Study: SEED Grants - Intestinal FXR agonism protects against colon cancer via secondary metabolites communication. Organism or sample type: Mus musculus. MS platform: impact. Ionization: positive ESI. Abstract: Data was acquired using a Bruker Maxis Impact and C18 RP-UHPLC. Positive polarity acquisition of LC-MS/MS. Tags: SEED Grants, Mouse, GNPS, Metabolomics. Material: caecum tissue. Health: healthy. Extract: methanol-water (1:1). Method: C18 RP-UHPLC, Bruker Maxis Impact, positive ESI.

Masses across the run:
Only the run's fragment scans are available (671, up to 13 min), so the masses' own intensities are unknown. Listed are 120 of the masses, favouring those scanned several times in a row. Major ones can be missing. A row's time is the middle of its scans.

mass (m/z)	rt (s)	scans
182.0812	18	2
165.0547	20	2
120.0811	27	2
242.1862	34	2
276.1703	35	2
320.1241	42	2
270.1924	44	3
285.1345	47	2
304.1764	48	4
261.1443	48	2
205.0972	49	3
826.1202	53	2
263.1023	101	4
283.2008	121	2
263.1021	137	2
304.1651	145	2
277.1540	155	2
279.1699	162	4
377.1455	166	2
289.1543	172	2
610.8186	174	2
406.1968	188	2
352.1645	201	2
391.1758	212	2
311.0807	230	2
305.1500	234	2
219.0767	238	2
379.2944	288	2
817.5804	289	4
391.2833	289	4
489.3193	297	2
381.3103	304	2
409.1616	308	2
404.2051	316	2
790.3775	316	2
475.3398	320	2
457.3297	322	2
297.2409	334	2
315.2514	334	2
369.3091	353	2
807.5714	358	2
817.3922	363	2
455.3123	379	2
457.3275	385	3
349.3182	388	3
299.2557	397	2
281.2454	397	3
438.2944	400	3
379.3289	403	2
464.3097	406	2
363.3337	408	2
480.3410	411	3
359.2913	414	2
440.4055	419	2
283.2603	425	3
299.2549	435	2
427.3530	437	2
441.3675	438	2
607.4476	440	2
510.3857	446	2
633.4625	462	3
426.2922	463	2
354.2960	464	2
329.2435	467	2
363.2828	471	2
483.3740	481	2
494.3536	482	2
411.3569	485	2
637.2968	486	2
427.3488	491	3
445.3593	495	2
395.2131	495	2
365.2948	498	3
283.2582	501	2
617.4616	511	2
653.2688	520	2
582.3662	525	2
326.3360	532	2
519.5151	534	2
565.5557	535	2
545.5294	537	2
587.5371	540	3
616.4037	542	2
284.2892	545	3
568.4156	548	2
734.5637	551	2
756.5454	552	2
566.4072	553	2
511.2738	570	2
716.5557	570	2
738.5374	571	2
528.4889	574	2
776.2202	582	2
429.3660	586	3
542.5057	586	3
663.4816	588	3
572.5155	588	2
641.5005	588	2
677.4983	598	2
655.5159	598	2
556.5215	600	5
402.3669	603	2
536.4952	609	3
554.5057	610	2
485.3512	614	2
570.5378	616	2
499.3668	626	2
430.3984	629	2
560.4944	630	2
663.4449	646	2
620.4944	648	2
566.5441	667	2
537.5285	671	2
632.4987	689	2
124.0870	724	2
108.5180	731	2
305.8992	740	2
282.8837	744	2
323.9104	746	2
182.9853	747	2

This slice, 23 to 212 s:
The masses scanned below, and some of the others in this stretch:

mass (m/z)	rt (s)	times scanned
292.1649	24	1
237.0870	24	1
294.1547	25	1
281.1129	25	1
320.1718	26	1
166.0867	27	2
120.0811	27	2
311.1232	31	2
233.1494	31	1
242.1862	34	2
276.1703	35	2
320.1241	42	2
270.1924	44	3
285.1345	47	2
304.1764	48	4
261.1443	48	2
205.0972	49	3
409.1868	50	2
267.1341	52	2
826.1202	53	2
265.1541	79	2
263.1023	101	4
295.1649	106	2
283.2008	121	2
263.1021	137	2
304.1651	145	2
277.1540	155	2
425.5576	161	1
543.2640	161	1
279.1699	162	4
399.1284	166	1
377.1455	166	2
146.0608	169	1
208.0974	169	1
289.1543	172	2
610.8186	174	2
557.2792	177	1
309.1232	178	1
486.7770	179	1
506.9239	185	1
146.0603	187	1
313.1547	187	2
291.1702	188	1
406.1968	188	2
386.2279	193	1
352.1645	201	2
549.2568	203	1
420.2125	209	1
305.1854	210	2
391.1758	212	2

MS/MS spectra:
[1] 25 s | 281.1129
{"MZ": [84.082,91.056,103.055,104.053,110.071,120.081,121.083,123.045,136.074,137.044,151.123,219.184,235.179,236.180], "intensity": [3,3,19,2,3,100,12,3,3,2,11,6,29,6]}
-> Ion C13H17N2O5+, likely [M+H]+ of C13H16N2O5; structure open. A better scan would help confirm this. Confidence 0.83.
Peaks: 103.055 = C8H7+ loss of C5H10N2O5; 120.081 = C8H10N+ loss of C5H7NO5; 151.123 = C9H15N2+ loss of C4H2O5
Chance of each structure for C13H16N2O5 [M+H]+: beta-aspartyl-phenylalanine, NC(CC(=O)NC(Cc1ccccc1)C(=O)O)C(=O)O: 43%; Asp-Phe, NC(CC(=O)O)C(=O)NC(Cc1ccccc1)C(=O)O: 5%; something else: 52%

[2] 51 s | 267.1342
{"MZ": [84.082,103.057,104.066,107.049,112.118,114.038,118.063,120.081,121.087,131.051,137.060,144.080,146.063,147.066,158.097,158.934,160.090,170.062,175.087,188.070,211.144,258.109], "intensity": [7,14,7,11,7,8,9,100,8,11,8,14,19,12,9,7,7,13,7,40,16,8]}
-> Best ion formula, uncertain: C13H19N2O4+. A better scan would help confirm this. Confidence 0.72.
Peaks: 84.082 = C5H10N+ loss of C8H9NO4; 107.049 = C7H7O+ loss of C6H12N2O3; 120.081 = C8H10N+ loss of C5H9NO4; 131.051 = C9H7O+ loss of C4H12N2O3; 137.060 = C8H9O2+ loss of C5H10N2O2; 144.080 = C10H10N+ loss of C3H9NO4; 147.066 = C6H11O4+ loss of C7H8N2; 158.097 = C11H12N+ loss of C2H7NO4; 170.062 = C11H8NO+; 175.087 = C10H11N2O+ loss of C3H8O3; 188.070 = C11H10NO2+; 211.144 = C11H19N2O2+ loss of C2O2

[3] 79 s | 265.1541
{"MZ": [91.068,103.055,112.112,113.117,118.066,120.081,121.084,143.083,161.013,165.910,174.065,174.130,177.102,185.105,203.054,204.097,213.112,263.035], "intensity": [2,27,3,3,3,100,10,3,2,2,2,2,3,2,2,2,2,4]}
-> Tentatively Phenylalanylvaline, CC(C)C(NC(=O)C(N)Cc1ccccc1)C(=O)O or a related isomer (C14H20N2O3, [M+H]+). Confidence 0.64.
Peaks: 103.055 = C8H7+ loss of C6H14N2O3; 120.081 = C8H10N+ loss of C6H11NO3

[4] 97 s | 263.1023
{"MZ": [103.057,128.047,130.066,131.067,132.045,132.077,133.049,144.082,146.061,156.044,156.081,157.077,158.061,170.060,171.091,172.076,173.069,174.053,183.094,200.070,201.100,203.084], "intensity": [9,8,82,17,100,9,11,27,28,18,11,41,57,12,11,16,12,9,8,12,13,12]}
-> Best ion formula, uncertain: C13H15N2O4+. A better scan would help confirm this. Confidence 0.65.
Peaks: 130.066 = C9H8N+ loss of C4H7NO4; 132.045 = C8H6NO+ loss of C5H9NO3; 144.082 = C10H10N+ loss of C3H5NO4; 146.061 = C9H8NO+ loss of C4H7NO3; 156.044 = C10H6NO+ loss of C3H9NO3; 156.081 = C11H10N+ loss of C2H5NO4; 157.077 = C10H9N2+ loss of C3H6O4; 158.061 = C10H8NO+ loss of C3H7NO3; 170.060 = C11H8NO+ loss of C2H7NO3; 171.091 = C11H11N2+ loss of C2H4O4; 172.076 = C11H10NO+ loss of C2H5NO3; 174.053 = C10H8NO2+ loss of C3H7NO2; 200.070 = C12H10NO2+ loss of CH5NO2
Chance of each structure for C13H14N2O4 [M+H]+: CC(=O)N1C(C(=O)O)CC2(O)c3ccccc3NC12: 21%; something else: 79%

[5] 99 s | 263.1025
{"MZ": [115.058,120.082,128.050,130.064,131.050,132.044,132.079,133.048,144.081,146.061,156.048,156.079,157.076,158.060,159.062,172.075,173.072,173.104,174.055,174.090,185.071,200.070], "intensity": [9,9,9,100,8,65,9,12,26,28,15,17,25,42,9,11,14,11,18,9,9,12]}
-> Best ion formula, uncertain: C13H15N2O4+. A better scan would help confirm this. Confidence 0.61.
Peaks: 120.082 = C8H10N+ loss of C5H5NO4; 128.050 = C9H6N+ loss of C4H9NO4; 130.064 = C9H8N+ loss of C4H7NO4; 131.050 = C9H7O+ loss of C4H8N2O3; 132.044 = C8H6NO+ loss of C5H9NO3; 144.081 = C10H10N+ loss of C3H5NO4; 146.061 = C9H8NO+ loss of C4H7NO3; 157.076 = C10H9N2+ loss of C3H6O4; 158.060 = C10H8NO+ loss of C3H7NO3; 172.075 = C11H10NO+ loss of C2H5NO3; 173.072 = C10H9N2O+ loss of C3H6O3; 174.055 = C10H8NO2+ loss of C3H7NO2; 174.090 = C11H12NO+ loss of C2H3NO3; 185.071 = C11H9N2O+ loss of C2H6O3; 200.070 = C12H10NO2+ loss of CH5NO2
Chance of each structure for C13H14N2O4 [M+H]+: CC(=O)N1C(C(=O)O)CC2(O)c3ccccc3NC12: 18%; something else: 82%

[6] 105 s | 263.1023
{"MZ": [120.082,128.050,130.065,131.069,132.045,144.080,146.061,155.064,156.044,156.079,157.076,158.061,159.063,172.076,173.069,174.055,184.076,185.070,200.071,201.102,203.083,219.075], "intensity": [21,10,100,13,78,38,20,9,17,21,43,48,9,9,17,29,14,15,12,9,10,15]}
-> Ion C13H15N2O4+, likely [M+H]+ of C13H14N2O4; structure open. A better scan would help confirm this. Confidence 0.72.
Peaks: 120.082 = C8H10N+ loss of C5H5NO4; 128.050 = C9H6N+ loss of C4H9NO4; 130.065 = C9H8N+ loss of C4H7NO4; 132.045 = C8H6NO+ loss of C5H9NO3; 144.080 = C10H10N+ loss of C3H5NO4; 146.061 = C9H8NO+ loss of C4H7NO3; 156.044 = C10H6NO+ loss of C3H9NO3; 156.079 = C11H10N+ loss of C2H5NO4; 157.076 = C10H9N2+ loss of C3H6O4; 158.061 = C10H8NO+ loss of C3H7NO3; 172.076 = C11H10NO+ loss of C2H5NO3; 174.055 = C10H8NO2+ loss of C3H7NO2; 184.076 = C12H10NO+ loss of CH5NO3; 185.070 = C11H9N2O+ loss of C2H6O3; 200.071 = C12H10NO2+ loss of CH5NO2; 201.102 = C12H13N2O+ loss of CH2O3; 203.083 = C11H11N2O2+ loss of C2H4O2; 219.075 = C11H11N2O3+ loss of C2H4O
Chance of each structure for C13H14N2O4 [M+H]+: CC(=O)N1C(C(=O)O)CC2(O)c3ccccc3NC12: 24%; something else: 76%

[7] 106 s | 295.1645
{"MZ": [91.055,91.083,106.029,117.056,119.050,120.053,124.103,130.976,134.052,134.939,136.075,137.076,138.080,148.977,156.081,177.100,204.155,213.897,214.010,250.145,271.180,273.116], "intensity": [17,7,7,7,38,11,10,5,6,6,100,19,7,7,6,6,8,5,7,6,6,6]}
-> Likely H-Tyr-Leu-OH, CC(C)CC(NC(=O)C(N)Cc1ccc(O)cc1)C(=O)O or a close isomer (C15H22N2O4, [M+H]+). Confidence 0.90.
Peaks: 91.055 = C7H7+; 106.029 = C6H4NO+ loss of C9H19NO3; 117.056 = C5H9O3+ loss of C10H14N2O; 119.050 = C8H7O+ loss of C7H16N2O3; 136.075 = C8H10NO+ loss of C7H13NO3; 156.081 = C11H10N+; 250.145 = C14H20NO3+ loss of CH3NO
Chance of each structure for C15H22N2O4 [M+H]+: H-Tyr-Leu-OH, CC(C)CC(NC(=O)C(N)Cc1ccc(O)cc1)C(=O)O: 38%; H-Tyr-Ile-OH, CCC(C)C(NC(=O)C(N)Cc1ccc(O)cc1)C(=O)O: 9%; something else: 53%

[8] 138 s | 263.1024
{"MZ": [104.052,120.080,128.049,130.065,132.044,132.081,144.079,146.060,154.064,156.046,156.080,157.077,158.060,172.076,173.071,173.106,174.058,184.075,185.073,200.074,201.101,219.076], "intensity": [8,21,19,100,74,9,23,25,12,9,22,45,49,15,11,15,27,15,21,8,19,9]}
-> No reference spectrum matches. Candidate ion formulas, none certain: C13H15N2O4+ 0.84. Top candidate: [M+H]+ of C13H14N2O4. If C13H15N2O4+: fragment formulas: 219.076 C11H11N2O3+, 201.101 C12H13N2O+, 173.106 C11H13N2+, 173.071 C10H9N2O+, 172.076 C11H10NO+, 158.060 C10H8NO+, 157.077 C10H9N2+, 156.080 C11H10N+, 156.046 C10H6NO+, 154.064 C11H8N+, 146.060 C9H8NO+, 132.081 C9H10N+, 132.044 C8H6NO+, 130.065 C9H8N+, 128.049 C9H6N+, 120.080 C8H10N+.

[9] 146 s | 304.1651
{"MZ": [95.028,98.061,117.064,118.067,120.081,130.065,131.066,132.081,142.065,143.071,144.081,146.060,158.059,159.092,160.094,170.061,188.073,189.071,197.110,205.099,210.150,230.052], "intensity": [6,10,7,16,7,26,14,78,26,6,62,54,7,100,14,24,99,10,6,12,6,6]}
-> Tentatively Val-trp, CC(C)C(N)C(=O)NC(Cc1c[nH]c2ccccc12)C(=O)O or a related isomer (C16H21N3O3, [M+H]+). Confidence 0.59.
Peaks: 98.061 = C5H8NO+; 118.067 = C8H8N+ loss of C8H14N2O3; 120.081 = C8H10N+ loss of C8H12N2O3; 130.065 = C9H8N+ loss of C7H14N2O3; 132.081 = C9H10N+ loss of C7H12N2O3; 142.065 = C10H8N+ loss of C6H14N2O3; 144.081 = C10H10N+ loss of C6H12N2O3; 146.060 = C9H8NO+ loss of C7H14N2O2; 158.059 = C10H8NO+ loss of C6H14N2O2; 159.092 = C10H11N2+ loss of C6H11NO3; 170.061 = C11H8NO+ loss of C5H14N2O2; 188.073 = C11H10NO2+ loss of C5H12N2O; 189.071 = C15H9+; 205.099 = C11H13N2O2+ loss of C5H9NO; 210.150 = C12H20NO2+ loss of C4H2N2O

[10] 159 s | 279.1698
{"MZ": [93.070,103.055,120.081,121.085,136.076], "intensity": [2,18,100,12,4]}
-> Tentatively 2-[[(2S)-2-amino-3-phenylpropanoyl]amino]hexanoic acid, CCCCC(NC(=O)C(N)Cc1ccccc1)C(=O)O or a related isomer (C15H22N2O3, [M+H]+). Confidence 0.52.
Peaks: 103.055 = C8H7+ loss of C7H16N2O3; 120.081 = C8H10N+ loss of C7H13NO3

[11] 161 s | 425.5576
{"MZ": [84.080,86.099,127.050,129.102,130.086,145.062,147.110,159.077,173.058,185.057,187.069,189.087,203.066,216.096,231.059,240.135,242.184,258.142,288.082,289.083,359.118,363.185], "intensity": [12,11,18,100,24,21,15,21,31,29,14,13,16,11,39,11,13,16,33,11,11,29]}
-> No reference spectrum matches. No confident formula. By mass alone: 84.080 C5H10N+.

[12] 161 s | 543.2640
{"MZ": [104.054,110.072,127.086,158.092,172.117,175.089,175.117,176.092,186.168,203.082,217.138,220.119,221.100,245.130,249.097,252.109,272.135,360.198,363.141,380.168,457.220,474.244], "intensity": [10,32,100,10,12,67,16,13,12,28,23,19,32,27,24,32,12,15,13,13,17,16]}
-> Best ion formula, uncertain: C24H39N4O10+. This ion alone may not settle the call. Confidence 0.69.
Peaks: 127.086 = C6H11N2O+; 158.092 = C6H12N3O2+; 175.117 = C6H15N4O2+; 203.082 = C11H11N2O2+; 220.119 = C9H18NO5+; 252.109 = C9H18NO7+; 272.135 = C9H22NO8+; 457.220 = C21H33N2O9+ loss of C3H6N2O; 474.244 = C21H36N3O9+ loss of C3H3NO

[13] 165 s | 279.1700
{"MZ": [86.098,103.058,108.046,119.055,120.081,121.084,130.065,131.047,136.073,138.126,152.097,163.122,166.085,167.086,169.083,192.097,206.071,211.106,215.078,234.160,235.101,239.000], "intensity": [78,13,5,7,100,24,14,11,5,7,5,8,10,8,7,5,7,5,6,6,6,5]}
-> Ion C15H23N2O3+, likely [M+H]+ of C15H22N2O3; structure open. Confidence 0.98. Likely class: Carboxylic acids and derivatives.
Peaks: 86.098 = C5H12N+ loss of C10H11NO3; 108.046 = C6H6NO+ loss of C9H17NO2; 120.081 = C8H10N+ loss of C7H13NO3; 130.065 = C9H8N+ loss of C6H15NO3; 131.047 = C9H7O+ loss of C6H16N2O2; 138.126 = C9H16N+ loss of C6H7NO3; 163.122 = C10H15N2+ loss of C5H8O3; 166.085 = C9H12NO2+ loss of C6H11NO; 167.086 = C13H11+; 211.106 = C10H15N2O3+ loss of C5H8
Chance of each structure for C15H22N2O3 [M+H]+: H-Leu-Phe-OH, CC(C)CC(N)C(=O)NC(Cc1ccccc1)C(=O)O: 22%; H-Ile-Phe, CCC(C)C(N)C(=O)NC(Cc1ccccc1)C(=O)O: 5%; something else: 73%

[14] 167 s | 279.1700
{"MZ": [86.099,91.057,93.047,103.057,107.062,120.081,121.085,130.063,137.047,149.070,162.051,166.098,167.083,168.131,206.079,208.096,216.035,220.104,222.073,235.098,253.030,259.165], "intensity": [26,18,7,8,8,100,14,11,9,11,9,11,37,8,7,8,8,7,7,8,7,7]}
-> Ion C15H23N2O3+, likely [M+H]+ of C15H22N2O3; structure open. Confidence 0.82.
Peaks: 120.081 = C8H10N+ loss of C7H13NO3; 149.070 = C8H9N2O+ loss of C7H14O2; 167.083 = C8H11N2O2+ loss of C7H12O; 206.079 = C11H12NO3+ loss of C4H11N; 208.096 = C11H14NO3+ loss of C4H9N

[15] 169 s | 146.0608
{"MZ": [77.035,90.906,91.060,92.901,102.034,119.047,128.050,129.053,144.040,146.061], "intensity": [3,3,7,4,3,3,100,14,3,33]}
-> Composition C9H8NO+; not identified further. A better scan would help confirm this. Confidence 0.97.
Peaks: 128.050 = C9H6N+ loss of H2O; 146.061 = C9H8NO+ (precursor)

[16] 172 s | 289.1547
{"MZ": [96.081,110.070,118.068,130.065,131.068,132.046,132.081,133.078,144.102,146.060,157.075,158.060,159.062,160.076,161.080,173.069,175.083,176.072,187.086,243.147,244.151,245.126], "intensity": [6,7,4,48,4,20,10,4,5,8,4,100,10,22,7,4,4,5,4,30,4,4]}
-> Ion C16H21N2O3+, likely [M+H]+ of C16H20N2O3; structure open. Confidence 0.74.
Peaks: 96.081 = C6H10N+ loss of C10H11NO3; 130.065 = C9H8N+ loss of C7H13NO3; 132.046 = C8H6NO+ loss of C8H15NO2; 132.081 = C9H10N+ loss of C7H11NO3; 144.102 = C7H14NO2+ loss of C9H7NO; 146.060 = C9H8NO+ loss of C7H13NO2; 158.060 = C10H8NO+ loss of C6H13NO2; 160.076 = C10H10NO+ loss of C6H11NO2; 176.072 = C10H10NO2+ loss of C6H11NO; 243.147 = C15H19N2O+ loss of CH2O2

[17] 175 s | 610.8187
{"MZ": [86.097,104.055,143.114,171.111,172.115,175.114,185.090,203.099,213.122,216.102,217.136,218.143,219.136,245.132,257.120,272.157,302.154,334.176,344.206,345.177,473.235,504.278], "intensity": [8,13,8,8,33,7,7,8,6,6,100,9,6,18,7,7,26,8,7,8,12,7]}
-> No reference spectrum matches. No confident formula. By mass alone: 86.097 C5H12N+.

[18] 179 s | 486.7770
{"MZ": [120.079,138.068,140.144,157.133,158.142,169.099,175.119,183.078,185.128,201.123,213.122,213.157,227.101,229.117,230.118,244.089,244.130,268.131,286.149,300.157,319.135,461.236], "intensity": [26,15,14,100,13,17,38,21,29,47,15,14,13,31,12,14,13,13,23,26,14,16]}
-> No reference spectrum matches. No confident formula. By mass alone: 140.144 C9H18N+.

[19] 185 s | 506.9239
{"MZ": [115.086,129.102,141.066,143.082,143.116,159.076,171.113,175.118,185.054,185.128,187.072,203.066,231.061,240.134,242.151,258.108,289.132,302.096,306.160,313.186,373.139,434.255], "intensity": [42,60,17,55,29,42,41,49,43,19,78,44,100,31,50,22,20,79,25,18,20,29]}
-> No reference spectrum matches. No confident formula. By mass alone: 115.086 C5H11N2O+.

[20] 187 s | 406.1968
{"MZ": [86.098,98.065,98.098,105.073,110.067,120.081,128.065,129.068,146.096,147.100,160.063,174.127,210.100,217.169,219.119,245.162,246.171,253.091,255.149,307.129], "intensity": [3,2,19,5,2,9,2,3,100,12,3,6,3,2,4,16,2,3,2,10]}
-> Best ion formula, uncertain: C20H28N3O6+. Confidence 0.62.
Peaks: 98.098 = C6H12N+; 120.081 = C8H10N+; 146.096 = C10H12N+; 174.127 = C12H16N+; 307.129 = C15H19N2O5+ loss of C5H9NO

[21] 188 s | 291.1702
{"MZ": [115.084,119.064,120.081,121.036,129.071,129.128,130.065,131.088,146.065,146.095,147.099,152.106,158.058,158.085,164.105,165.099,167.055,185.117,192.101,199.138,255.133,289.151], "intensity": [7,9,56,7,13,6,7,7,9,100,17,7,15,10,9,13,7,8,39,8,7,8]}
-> Ion C16H23N2O3+, likely [M+H]+ of C16H22N2O3; structure open. Confidence 0.84.
Peaks: 120.081 = C8H10N+ loss of C8H13NO3; 129.071 = C10H9+ loss of C6H14N2O3; 129.128 = C8H17O+ loss of C8H6N2O2; 130.065 = C9H8N+ loss of C7H15NO3; 146.095 = C10H12N+ loss of C6H11NO3; 152.106 = C9H14NO+ loss of C7H9NO2; 158.058 = C10H8NO+ loss of C6H15NO2; 164.105 = C10H14NO+ loss of C6H9NO2; 185.117 = C10H17O3+ loss of C6H6N2; 192.101 = C11H14NO2+ loss of C5H9NO

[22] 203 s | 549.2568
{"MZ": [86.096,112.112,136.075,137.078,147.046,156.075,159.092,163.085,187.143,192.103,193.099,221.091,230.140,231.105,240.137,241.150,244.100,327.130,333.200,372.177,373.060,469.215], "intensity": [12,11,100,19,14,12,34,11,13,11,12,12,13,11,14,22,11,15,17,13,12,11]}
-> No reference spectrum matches. No confident formula. By mass alone: 112.112 C7H14N+, 86.096 C5H12N+.

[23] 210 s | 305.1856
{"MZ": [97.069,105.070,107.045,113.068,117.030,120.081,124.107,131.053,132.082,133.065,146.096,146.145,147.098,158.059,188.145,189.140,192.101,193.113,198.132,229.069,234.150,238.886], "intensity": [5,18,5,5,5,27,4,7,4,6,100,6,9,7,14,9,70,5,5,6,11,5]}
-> Ion C17H25N2O3+, likely [M+H]+ of C17H24N2O3; structure open. A better scan would help confirm this. Confidence 0.75.
Peaks: 105.070 = C8H9+; 107.045 = C2H7N2O3+ loss of C15H18; 117.030 = C3H5N2O3+ loss of C14H20; 120.081 = C8H10N+ loss of C9H15NO3; 132.082 = C9H10N+ loss of C8H15NO3; 133.065 = C9H9O+ loss of C8H16N2O2; 146.096 = C10H12N+ loss of C7H13NO3; 158.059 = C10H8NO+ loss of C7H17NO2; 188.145 = C13H18N+ loss of C4H7NO3; 189.140 = C12H17N2+ loss of C5H8O3; 192.101 = C11H14NO2+ loss of C6H11NO; 234.150 = C14H20NO2+ loss of C3H5NO

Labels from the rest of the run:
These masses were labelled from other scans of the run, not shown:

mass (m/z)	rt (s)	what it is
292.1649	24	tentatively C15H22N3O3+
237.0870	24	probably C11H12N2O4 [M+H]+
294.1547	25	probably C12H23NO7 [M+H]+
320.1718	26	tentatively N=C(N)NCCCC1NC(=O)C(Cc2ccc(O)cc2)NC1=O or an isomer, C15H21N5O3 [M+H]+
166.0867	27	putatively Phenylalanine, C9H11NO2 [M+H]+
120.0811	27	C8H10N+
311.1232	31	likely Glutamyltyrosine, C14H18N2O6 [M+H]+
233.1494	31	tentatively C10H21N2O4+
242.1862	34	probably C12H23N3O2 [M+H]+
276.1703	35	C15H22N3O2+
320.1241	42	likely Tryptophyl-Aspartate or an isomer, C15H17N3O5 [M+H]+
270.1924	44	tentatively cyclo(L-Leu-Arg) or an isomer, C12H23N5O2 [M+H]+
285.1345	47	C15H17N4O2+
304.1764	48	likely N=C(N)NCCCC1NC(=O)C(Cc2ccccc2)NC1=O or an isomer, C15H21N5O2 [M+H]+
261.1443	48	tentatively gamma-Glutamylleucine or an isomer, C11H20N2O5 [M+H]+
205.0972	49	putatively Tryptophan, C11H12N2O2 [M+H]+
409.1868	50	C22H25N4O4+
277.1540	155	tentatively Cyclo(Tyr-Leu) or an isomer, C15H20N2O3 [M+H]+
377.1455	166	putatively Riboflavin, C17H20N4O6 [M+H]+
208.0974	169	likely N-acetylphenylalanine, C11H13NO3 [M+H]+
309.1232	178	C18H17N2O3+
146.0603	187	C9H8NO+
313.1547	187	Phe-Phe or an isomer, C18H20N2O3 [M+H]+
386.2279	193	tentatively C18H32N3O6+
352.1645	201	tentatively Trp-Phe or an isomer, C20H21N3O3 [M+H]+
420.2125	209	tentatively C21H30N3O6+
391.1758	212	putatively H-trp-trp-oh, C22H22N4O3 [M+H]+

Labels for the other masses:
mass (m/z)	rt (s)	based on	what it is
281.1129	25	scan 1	probably C13H16N2O5 [M+H]+
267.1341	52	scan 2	tentatively C13H19N2O4+
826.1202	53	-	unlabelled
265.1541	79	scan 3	tentatively Phenylalanylvaline or an isomer, C14H20N2O3 [M+H]+
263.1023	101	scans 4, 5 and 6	probably C13H14N2O4 [M+H]+
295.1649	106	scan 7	likely H-Tyr-Leu-OH or an isomer, C15H22N2O4 [M+H]+
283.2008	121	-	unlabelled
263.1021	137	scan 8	unlabelled
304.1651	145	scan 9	tentatively Val-trp or an isomer, C16H21N3O3 [M+H]+
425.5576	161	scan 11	unlabelled
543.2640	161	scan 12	tentatively C24H39N4O10+
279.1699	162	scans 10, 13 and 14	tentatively 2-[[(2S)-2-amino-3-phenylpropanoyl]amino]hexanoic acid or an isomer, C15H22N2O3 [M+H]+
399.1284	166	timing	probably [M+Na]+ of the molecule that gives 377.1455 (putatively Riboflavin)
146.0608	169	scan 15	probably C9H8NO+
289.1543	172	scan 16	probably C16H20N2O3 [M+H]+
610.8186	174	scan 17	unlabelled
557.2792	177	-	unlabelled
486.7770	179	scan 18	unlabelled
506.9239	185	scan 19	unlabelled
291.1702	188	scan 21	probably C16H22N2O3 [M+H]+
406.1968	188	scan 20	tentatively C20H28N3O6+
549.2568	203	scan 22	unlabelled
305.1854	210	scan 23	probably C17H24N2O3 [M+H]+

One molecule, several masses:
- At 166 s, 2 masses probably come from one molecule, putatively Riboflavin (C17H20N4O6): 377.1455 [M+H]+ and 399.1284 [M+Na]+.